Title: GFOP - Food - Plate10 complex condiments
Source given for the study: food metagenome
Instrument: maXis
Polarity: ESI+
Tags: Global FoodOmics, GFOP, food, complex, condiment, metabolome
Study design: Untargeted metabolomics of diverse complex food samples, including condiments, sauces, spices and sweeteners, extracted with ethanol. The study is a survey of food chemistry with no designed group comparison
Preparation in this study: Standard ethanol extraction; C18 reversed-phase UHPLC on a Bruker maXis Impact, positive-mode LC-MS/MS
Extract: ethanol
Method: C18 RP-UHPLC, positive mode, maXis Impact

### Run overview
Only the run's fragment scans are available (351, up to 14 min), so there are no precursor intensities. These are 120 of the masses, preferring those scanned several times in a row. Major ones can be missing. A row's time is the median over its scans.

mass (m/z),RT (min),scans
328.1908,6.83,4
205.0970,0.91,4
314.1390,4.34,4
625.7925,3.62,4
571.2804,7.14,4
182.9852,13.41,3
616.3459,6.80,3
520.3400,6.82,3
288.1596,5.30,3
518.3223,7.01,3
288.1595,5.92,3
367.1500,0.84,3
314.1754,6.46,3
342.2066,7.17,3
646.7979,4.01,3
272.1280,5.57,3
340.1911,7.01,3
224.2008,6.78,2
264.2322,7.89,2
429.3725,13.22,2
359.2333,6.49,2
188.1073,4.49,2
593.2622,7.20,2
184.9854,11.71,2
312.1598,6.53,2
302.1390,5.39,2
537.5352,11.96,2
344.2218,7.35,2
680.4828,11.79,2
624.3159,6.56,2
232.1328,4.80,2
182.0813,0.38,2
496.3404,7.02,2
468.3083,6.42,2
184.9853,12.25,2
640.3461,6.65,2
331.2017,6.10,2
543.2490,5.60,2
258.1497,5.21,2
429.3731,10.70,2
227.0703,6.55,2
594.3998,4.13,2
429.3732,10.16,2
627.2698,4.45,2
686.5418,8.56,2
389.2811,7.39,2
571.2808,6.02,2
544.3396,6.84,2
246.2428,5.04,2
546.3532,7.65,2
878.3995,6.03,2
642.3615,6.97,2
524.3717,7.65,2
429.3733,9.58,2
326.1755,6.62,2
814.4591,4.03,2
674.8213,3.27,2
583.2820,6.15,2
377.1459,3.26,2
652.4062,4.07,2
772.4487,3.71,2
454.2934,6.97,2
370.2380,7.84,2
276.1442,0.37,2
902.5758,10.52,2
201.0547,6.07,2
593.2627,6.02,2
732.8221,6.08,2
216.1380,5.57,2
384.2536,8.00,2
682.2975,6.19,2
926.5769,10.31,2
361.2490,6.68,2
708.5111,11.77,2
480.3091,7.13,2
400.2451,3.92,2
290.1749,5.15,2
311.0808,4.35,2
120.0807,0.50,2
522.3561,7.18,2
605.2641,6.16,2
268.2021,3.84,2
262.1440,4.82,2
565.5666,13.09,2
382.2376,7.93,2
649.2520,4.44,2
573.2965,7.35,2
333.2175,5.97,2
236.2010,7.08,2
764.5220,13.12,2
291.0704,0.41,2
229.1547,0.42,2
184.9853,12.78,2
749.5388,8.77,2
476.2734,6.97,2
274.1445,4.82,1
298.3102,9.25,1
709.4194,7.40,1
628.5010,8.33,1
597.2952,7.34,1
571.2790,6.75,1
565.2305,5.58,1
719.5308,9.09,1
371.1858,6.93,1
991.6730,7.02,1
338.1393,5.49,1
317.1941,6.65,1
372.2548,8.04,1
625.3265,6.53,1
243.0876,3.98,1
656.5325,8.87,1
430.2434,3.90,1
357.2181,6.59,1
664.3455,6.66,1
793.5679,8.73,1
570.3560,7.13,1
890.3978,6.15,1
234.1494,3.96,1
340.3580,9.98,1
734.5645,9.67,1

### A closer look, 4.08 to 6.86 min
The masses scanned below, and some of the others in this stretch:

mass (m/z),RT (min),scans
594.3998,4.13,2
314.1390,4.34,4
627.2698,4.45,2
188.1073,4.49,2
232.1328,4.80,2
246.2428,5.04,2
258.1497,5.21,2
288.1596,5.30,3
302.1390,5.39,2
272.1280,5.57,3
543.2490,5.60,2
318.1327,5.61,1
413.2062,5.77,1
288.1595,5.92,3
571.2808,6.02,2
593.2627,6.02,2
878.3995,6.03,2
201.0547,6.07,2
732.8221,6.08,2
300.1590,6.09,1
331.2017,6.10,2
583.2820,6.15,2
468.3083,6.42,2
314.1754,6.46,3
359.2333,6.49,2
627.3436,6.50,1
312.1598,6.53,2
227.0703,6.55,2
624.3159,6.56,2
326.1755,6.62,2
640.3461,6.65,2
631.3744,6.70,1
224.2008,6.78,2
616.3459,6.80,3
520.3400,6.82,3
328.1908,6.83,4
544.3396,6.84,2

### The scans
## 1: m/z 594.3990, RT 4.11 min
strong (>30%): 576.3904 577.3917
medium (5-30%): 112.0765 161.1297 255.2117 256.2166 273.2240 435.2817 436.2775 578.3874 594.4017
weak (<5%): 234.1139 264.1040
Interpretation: Ion formula probably C33H56NO8+. A better scan would help confirm this.
Annotated peaks:
112.0765 C6H10NO+
576.3904 C33H54NO7+ (H2O lost)
594.4017 C33H56NO8+ (precursor)

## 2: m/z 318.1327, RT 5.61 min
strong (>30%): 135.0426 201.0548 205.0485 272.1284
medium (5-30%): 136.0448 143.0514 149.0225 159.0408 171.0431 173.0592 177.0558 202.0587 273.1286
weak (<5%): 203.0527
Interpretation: [M+H]+ of C17H19NO5; best candidate, uncertain: Piperodione, O=C(CCC(=O)c1ccc2c(c1)OCO2)C(=O)N1CCCCC1.
Possible structures for C17H19NO5 [M+H]+ (probability):
Piperodione, O=C(CCC(=O)c1ccc2c(c1)OCO2)C(=O)N1CCCCC1: 0.54
CC(C)C(NC(=O)C=CC=Cc1ccc2c(c1)OCO2)C(=O)O: 0.03
none of these: 0.43
Annotated peaks:
149.0225 C8H5O3+ (C9H15NO2 lost)
171.0431 C11H7O2+ (C6H13NO3 lost)
173.0592 C11H9O2+ (C6H11NO3 lost)
201.0548 C12H9O3+ (C5H11NO2 lost)
205.0485 C11H9O4+ (C6H11NO lost)
272.1284 C16H18NO3+ (CH2O2 lost)

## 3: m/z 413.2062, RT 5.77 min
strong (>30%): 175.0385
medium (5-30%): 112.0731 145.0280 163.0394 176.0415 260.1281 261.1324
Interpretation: C23H29N2O5+; most likely C23H28N2O5 as [M+H]+. No structure assigned. Class: Benzodioxoles.
Annotated peaks:
145.0280 C9H5O2+
163.0394 C9H7O3+
175.0385 C10H7O3+
260.1281 C15H18NO3+ (C8H11NO2 lost)

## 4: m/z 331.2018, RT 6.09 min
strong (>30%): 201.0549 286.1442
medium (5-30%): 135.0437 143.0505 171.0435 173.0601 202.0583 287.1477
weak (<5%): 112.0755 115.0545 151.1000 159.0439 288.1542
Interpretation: C19H27N2O3+; most likely C19H26N2O3 as [M+H]+. No structure assigned.
Annotated peaks:
112.0755 C6H10NO+
135.0437 C8H7O2+ (C11H20N2O lost)
171.0435 C11H7O2+ (C8H20N2O lost)
173.0601 C11H9O2+ (C8H18N2O lost)
201.0549 C12H9O3+ (C7H18N2 lost)
286.1442 C17H20NO3+ (C2H7N lost)

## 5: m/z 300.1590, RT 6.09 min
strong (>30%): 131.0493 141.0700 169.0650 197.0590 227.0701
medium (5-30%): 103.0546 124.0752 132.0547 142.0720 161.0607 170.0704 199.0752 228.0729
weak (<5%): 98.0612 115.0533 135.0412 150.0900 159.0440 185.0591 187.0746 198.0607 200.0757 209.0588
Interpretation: C18H22NO3+; most likely C18H21NO3 as [M+H]+. No structure assigned. Class: Benzodioxoles.
Possible structures for C18H21NO3 [M+H]+ (probability):
CC(C)CNC(=O)C=CC=CC=Cc1ccc2c(c1)OCO2 (in silico): 0.19
none of these: 0.81
Annotated peaks:
103.0546 C8H7+ (C10H15NO3 lost)
124.0752 C7H10NO+ (C11H12O2 lost)
131.0493 C9H7O+ (C9H15NO2 lost)
141.0700 C11H9+ (C7H13NO3 lost)
169.0650 C12H9O+ (C6H13NO2 lost)
197.0590 C13H9O2+ (C5H13NO lost)
199.0752 C13H11O2+ (C5H11NO lost)
227.0701 C14H11O3+ (C4H11N lost)

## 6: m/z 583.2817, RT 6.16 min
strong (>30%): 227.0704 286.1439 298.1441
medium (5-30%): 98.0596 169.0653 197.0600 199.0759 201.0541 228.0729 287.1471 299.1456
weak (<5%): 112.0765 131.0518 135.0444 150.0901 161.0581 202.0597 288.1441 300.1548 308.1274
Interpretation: Composition C35H39N2O6+; not identified further.
Annotated peaks:
98.0596 C5H8NO+
169.0653 C12H9O+
197.0600 C13H9O2+
199.0759 C13H11O2+
201.0541 C12H9O3+
227.0704 C14H11O3+
286.1439 C17H20NO3+
298.1441 C18H20NO3+

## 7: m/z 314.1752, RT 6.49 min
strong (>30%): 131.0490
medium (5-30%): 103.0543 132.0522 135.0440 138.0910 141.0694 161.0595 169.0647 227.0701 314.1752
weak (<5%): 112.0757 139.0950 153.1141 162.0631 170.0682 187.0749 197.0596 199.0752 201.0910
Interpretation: Composition C19H24NO3+; not identified further.
Annotated peaks:
103.0543 C8H7+
131.0490 C9H7O+ (C10H17NO2 lost)
135.0440 C8H7O2+ (C11H17NO lost)
138.0910 C8H12NO+ (C11H12O2 lost)
141.0694 C11H9+ (C8H15NO3 lost)
161.0595 C10H9O2+ (C9H15NO lost)
169.0647 C12H9O+ (C7H15NO2 lost)
197.0596 C13H9O2+ (C6H15NO lost)
199.0752 C13H11O2+ (C6H13NO lost)
227.0701 C14H11O3+ (C5H13N lost)
314.1752 C19H24NO3+ (precursor)

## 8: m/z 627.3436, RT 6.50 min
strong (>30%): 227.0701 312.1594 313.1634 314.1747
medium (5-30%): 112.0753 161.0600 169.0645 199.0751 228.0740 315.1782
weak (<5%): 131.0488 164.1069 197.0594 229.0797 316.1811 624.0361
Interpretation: Composition C38H47N2O6+; not identified further.
Annotated peaks:
112.0753 C6H10NO+
161.0600 C10H9O2+
169.0645 C12H9O+
197.0594 C13H9O2+
199.0751 C13H11O2+
227.0701 C14H11O3+
312.1594 C19H22NO3+
314.1747 C19H24NO3+

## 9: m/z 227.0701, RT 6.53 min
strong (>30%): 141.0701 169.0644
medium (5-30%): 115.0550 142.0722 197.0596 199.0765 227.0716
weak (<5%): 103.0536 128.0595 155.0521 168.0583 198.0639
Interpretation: Composition C14H11O3+; not identified further.
Possible structures (probability):
O=C1C=CCC(C=Cc2ccc3c(c2)OCO3)O1 as [M+H-H2O]+: 0.10
3-(1,3-benzodioxol-5-yl)benzaldehyde, O=Cc1cccc(-c2ccc3c(c2)OCO3)c1 as [M+H]+: 0.06
6-phenyl-1,3-benzodioxole-5-carbaldehyde, O=Cc1cc2c(cc1-c1ccccc1)OCO2 as [M+H]+: 0.05
4-(1,3-benzodioxol-5-yl)benzaldehyde, O=Cc1ccc(-c2ccc3c(c2)OCO3)cc1 as [M+H]+: 0.04
7-(1,3-benzodioxol-5-yl)hepta-2,4,6-trienoic acid, O=C(O)C=CC=CC=Cc1ccc2c(c1)OCO2 as [M+H-H2O]+: 0.04
none of these: 0.71
Annotated peaks:
115.0550 C9H7+ (C5H4O3 lost)
141.0701 C11H9+ (C3H2O3 lost)
169.0644 C12H9O+ (C2H2O2 lost)
197.0596 C13H9O2+ (CH2O lost)
227.0716 C14H11O3+ (precursor)

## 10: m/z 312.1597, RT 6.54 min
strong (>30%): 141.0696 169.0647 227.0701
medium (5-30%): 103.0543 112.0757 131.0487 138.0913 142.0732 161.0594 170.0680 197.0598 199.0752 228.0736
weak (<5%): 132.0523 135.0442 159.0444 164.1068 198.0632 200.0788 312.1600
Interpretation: Composition C19H22NO3+; not identified further.
Annotated peaks:
103.0543 C8H7+
112.0757 C6H10NO+
131.0487 C9H7O+ (C10H15NO2 lost)
138.0913 C8H12NO+ (C11H10O2 lost)
141.0696 C11H9+ (C8H13NO3 lost)
161.0594 C10H9O2+ (C9H13NO lost)
169.0647 C12H9O+ (C7H13NO2 lost)
197.0598 C13H9O2+ (C6H13NO lost)
199.0752 C13H11O2+ (C6H11NO lost)
227.0701 C14H11O3+ (C5H11N lost)
312.1600 C19H22NO3+ (precursor)

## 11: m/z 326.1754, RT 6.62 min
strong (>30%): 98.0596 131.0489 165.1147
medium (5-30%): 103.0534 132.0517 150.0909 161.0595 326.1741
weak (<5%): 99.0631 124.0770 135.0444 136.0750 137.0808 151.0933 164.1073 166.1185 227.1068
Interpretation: Composition C20H24NO3+; not identified further.
Annotated peaks:
98.0596 C5H8NO+
103.0534 C8H7+
131.0489 C9H7O+ (C11H17NO2 lost)
150.0909 C9H12NO+ (C11H12O2 lost)
161.0595 C10H9O2+ (C10H15NO lost)
164.1073 C10H14NO+ (C10H10O2 lost)
165.1147 C10H15NO+•
326.1741 C20H24NO3+ (precursor)

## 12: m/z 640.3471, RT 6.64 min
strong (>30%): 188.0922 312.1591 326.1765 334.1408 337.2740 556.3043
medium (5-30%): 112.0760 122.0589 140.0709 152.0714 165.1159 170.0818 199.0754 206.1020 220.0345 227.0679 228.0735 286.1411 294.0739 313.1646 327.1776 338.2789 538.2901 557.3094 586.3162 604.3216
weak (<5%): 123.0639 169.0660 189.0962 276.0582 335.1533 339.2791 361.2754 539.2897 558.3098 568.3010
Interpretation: C29H55NO12P+; most likely C29H54NO12P as [M+H]+. No structure assigned.
Possible structures for C29H54NO12P [M+H]+ (probability):
CCCCCC=CCC=CCCCCCCCC(=O)OCC(O)COP(=O)(O)OCCNCC1(O)OCC(O)C(O)C1O: 0.30
CCCCCC=CCC=CCCCCCCCC(=O)OC(CO)COP(=O)(O)OCCNCC1(O)OCC(O)C(O)C1O: 0.23
Hexosyl LPE 18:2, CCCCCC=CCC=CCCCCCCCC(=O)OC(CO)COP(=O)(O)OCCNC1OC(CO)C(O)C(O)C1O: 0.14
none of these: 0.33
Annotated peaks:
112.0760 C6H10NO+
140.0709 C7H10NO2+
152.0714 C8H10NO2+
170.0818 C8H12NO3+
188.0922 C8H14NO4+
199.0754 C13H11O2+
206.1020 C8H16NO5+
227.0679 C7H16O6P+
286.1411 C10H25NO6P+
294.0739 C10H17NO7P+
312.1591 C19H22NO3+
334.1408 C14H25NO6P+
337.2740 C21H37O3+
556.3043 C28H47NO8P+
604.3216 C29H51NO10P+ (2 H2O lost)

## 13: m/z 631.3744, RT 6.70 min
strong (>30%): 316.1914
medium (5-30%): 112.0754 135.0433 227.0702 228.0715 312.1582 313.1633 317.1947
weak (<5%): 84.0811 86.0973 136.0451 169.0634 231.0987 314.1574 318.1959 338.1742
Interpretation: Composition C38H51N2O6+; not identified further.
Annotated peaks:
112.0754 C6H10NO+
135.0433 C8H7O2+
227.0702 C14H11O3+
312.1582 C19H22NO3+
313.1633 C16H25O6+
316.1914 C19H26NO3+

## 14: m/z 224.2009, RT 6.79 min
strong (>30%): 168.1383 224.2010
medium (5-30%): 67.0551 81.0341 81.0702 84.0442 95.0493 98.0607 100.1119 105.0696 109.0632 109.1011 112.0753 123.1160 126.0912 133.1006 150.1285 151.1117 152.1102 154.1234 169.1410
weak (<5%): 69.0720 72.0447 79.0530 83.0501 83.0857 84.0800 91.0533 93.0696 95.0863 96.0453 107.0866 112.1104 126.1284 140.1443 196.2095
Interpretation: [M+H]+ of FA 10:2 amide of isobutylamine, C14H25NO.
Annotated peaks:
67.0551 C5H7+ (C9H19NO lost)
72.0447 C3H6NO+ (C11H20 lost)
81.0341 C5H5O+ (C9H21N lost)
81.0702 C6H9+ (C8H17NO lost)
83.0857 C6H11+ (C8H15NO lost)
84.0442 C4H6NO+ (C10H20 lost)
84.0800 C5H10N+ (C9H16O lost)
91.0533 C7H7+
93.0696 C7H9+ (C7H17NO lost)
95.0493 C6H7O+ (C8H19N lost)
95.0863 C7H11+ (C7H15NO lost)
98.0607 C5H8NO+ (C9H18 lost)
100.1119 C6H14N+ (C8H12O lost)
105.0696 C8H9+
109.1011 C8H13+ (C6H13NO lost)
112.0753 C6H10NO+ (C8H16 lost)
123.1160 C9H15+ (C5H11NO lost)
126.0912 C7H12NO+ (C7H14 lost)
126.1284 C8H16N+ (C6H10O lost)
150.1285 C10H16N+ (C4H10O lost)
151.1117 C10H15O+ (C4H11N lost)
154.1234 C9H16NO+ (C5H10 lost)
168.1383 C10H18NO+ (C4H8 lost)
224.2010 C14H26NO+ (precursor)

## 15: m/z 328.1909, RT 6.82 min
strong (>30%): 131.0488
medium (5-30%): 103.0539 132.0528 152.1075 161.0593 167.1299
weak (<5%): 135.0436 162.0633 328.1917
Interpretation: Composition C20H26NO3+; not identified further. Class: Benzodioxoles.
Annotated peaks:
103.0539 C8H7+
131.0488 C9H7O+ (C11H19NO2 lost)
152.1075 C9H14NO+ (C11H12O2 lost)
161.0593 C10H9O2+ (C10H17NO lost)
328.1917 C20H26NO3+ (precursor)

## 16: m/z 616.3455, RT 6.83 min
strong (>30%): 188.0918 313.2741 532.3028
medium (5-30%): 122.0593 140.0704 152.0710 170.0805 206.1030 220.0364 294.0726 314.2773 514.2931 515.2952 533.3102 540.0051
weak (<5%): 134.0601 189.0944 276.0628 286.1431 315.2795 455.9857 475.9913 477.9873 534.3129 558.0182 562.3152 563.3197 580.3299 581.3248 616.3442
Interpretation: C27H55NO12P+; most likely C27H54NO12P as [M+H]+. No structure assigned. Class: Glycerophospholipids.
Possible structures for C27H54NO12P [M+H]+ (probability):
CCCCCCCCCCCCCCCC(=O)OCC(O)COP(=O)(O)OCCNCC1(O)OCC(O)C(O)C1O: 0.41
CCCCCCCCCCCCCCCC(=O)OC(CO)COP(=O)(O)OCCNCC1(O)OCC(O)C(O)C1O: 0.13
none of these: 0.46
Annotated peaks:
122.0593 C7H8NO+
140.0704 C7H10NO2+
152.0710 C8H10NO2+
170.0805 C8H12NO3+
188.0918 C8H14NO4+
206.1030 C8H16NO5+
220.0364 C7H11NO5P+
294.0726 C10H17NO7P+
313.2741 C19H37O3+
514.2931 C26H45NO7P+
532.3028 C26H47NO8P+
533.3102 C26H48NO8P+•
562.3152 C27H49NO9P+ (3 H2O lost)
616.3442 C27H55NO12P+ (precursor)

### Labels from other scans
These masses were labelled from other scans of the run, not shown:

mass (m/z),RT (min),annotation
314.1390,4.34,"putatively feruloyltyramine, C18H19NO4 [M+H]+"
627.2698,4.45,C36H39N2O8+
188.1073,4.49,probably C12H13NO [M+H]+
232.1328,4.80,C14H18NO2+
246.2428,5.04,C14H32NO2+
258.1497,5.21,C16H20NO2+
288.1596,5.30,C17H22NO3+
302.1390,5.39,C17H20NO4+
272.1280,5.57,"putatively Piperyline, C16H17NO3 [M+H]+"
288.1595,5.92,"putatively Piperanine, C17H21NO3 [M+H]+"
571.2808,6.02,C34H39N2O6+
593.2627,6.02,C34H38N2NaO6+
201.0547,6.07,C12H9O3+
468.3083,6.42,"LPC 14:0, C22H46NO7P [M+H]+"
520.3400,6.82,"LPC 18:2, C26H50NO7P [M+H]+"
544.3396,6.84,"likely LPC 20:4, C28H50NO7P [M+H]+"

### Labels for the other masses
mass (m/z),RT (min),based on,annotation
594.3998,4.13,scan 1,tentatively C33H56NO8+
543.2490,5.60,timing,probably [2M+H]+ of the molecule that gives 272.1280 (putatively Piperyline)
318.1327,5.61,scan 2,"tentatively Piperodione, C17H19NO5 [M+H]+"
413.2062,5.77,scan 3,probably C23H28N2O5 [M+H]+
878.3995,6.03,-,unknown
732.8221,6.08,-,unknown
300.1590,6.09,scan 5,probably C18H21NO3 [M+H]+
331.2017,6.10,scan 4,probably C19H26N2O3 [M+H]+
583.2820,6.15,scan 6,C35H39N2O6+
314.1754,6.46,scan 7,C19H24NO3+
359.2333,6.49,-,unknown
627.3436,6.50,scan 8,C38H47N2O6+
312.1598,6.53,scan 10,C19H22NO3+
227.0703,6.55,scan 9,C14H11O3+
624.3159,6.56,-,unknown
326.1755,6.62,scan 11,C20H24NO3+
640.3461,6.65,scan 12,probably C29H54NO12P [M+H]+
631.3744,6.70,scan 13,C38H51N2O6+
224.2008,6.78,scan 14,"FA 10:2 amide of isobutylamine, C14H25NO [M+H]+"
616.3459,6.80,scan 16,probably C27H54NO12P [M+H]+
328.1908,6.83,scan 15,C20H26NO3+

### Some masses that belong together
- At 5.57 min, 2 masses probably come from one molecule, putatively Piperyline (C16H17NO3): 272.1280 [M+H]+ and 543.2490 [2M+H]+.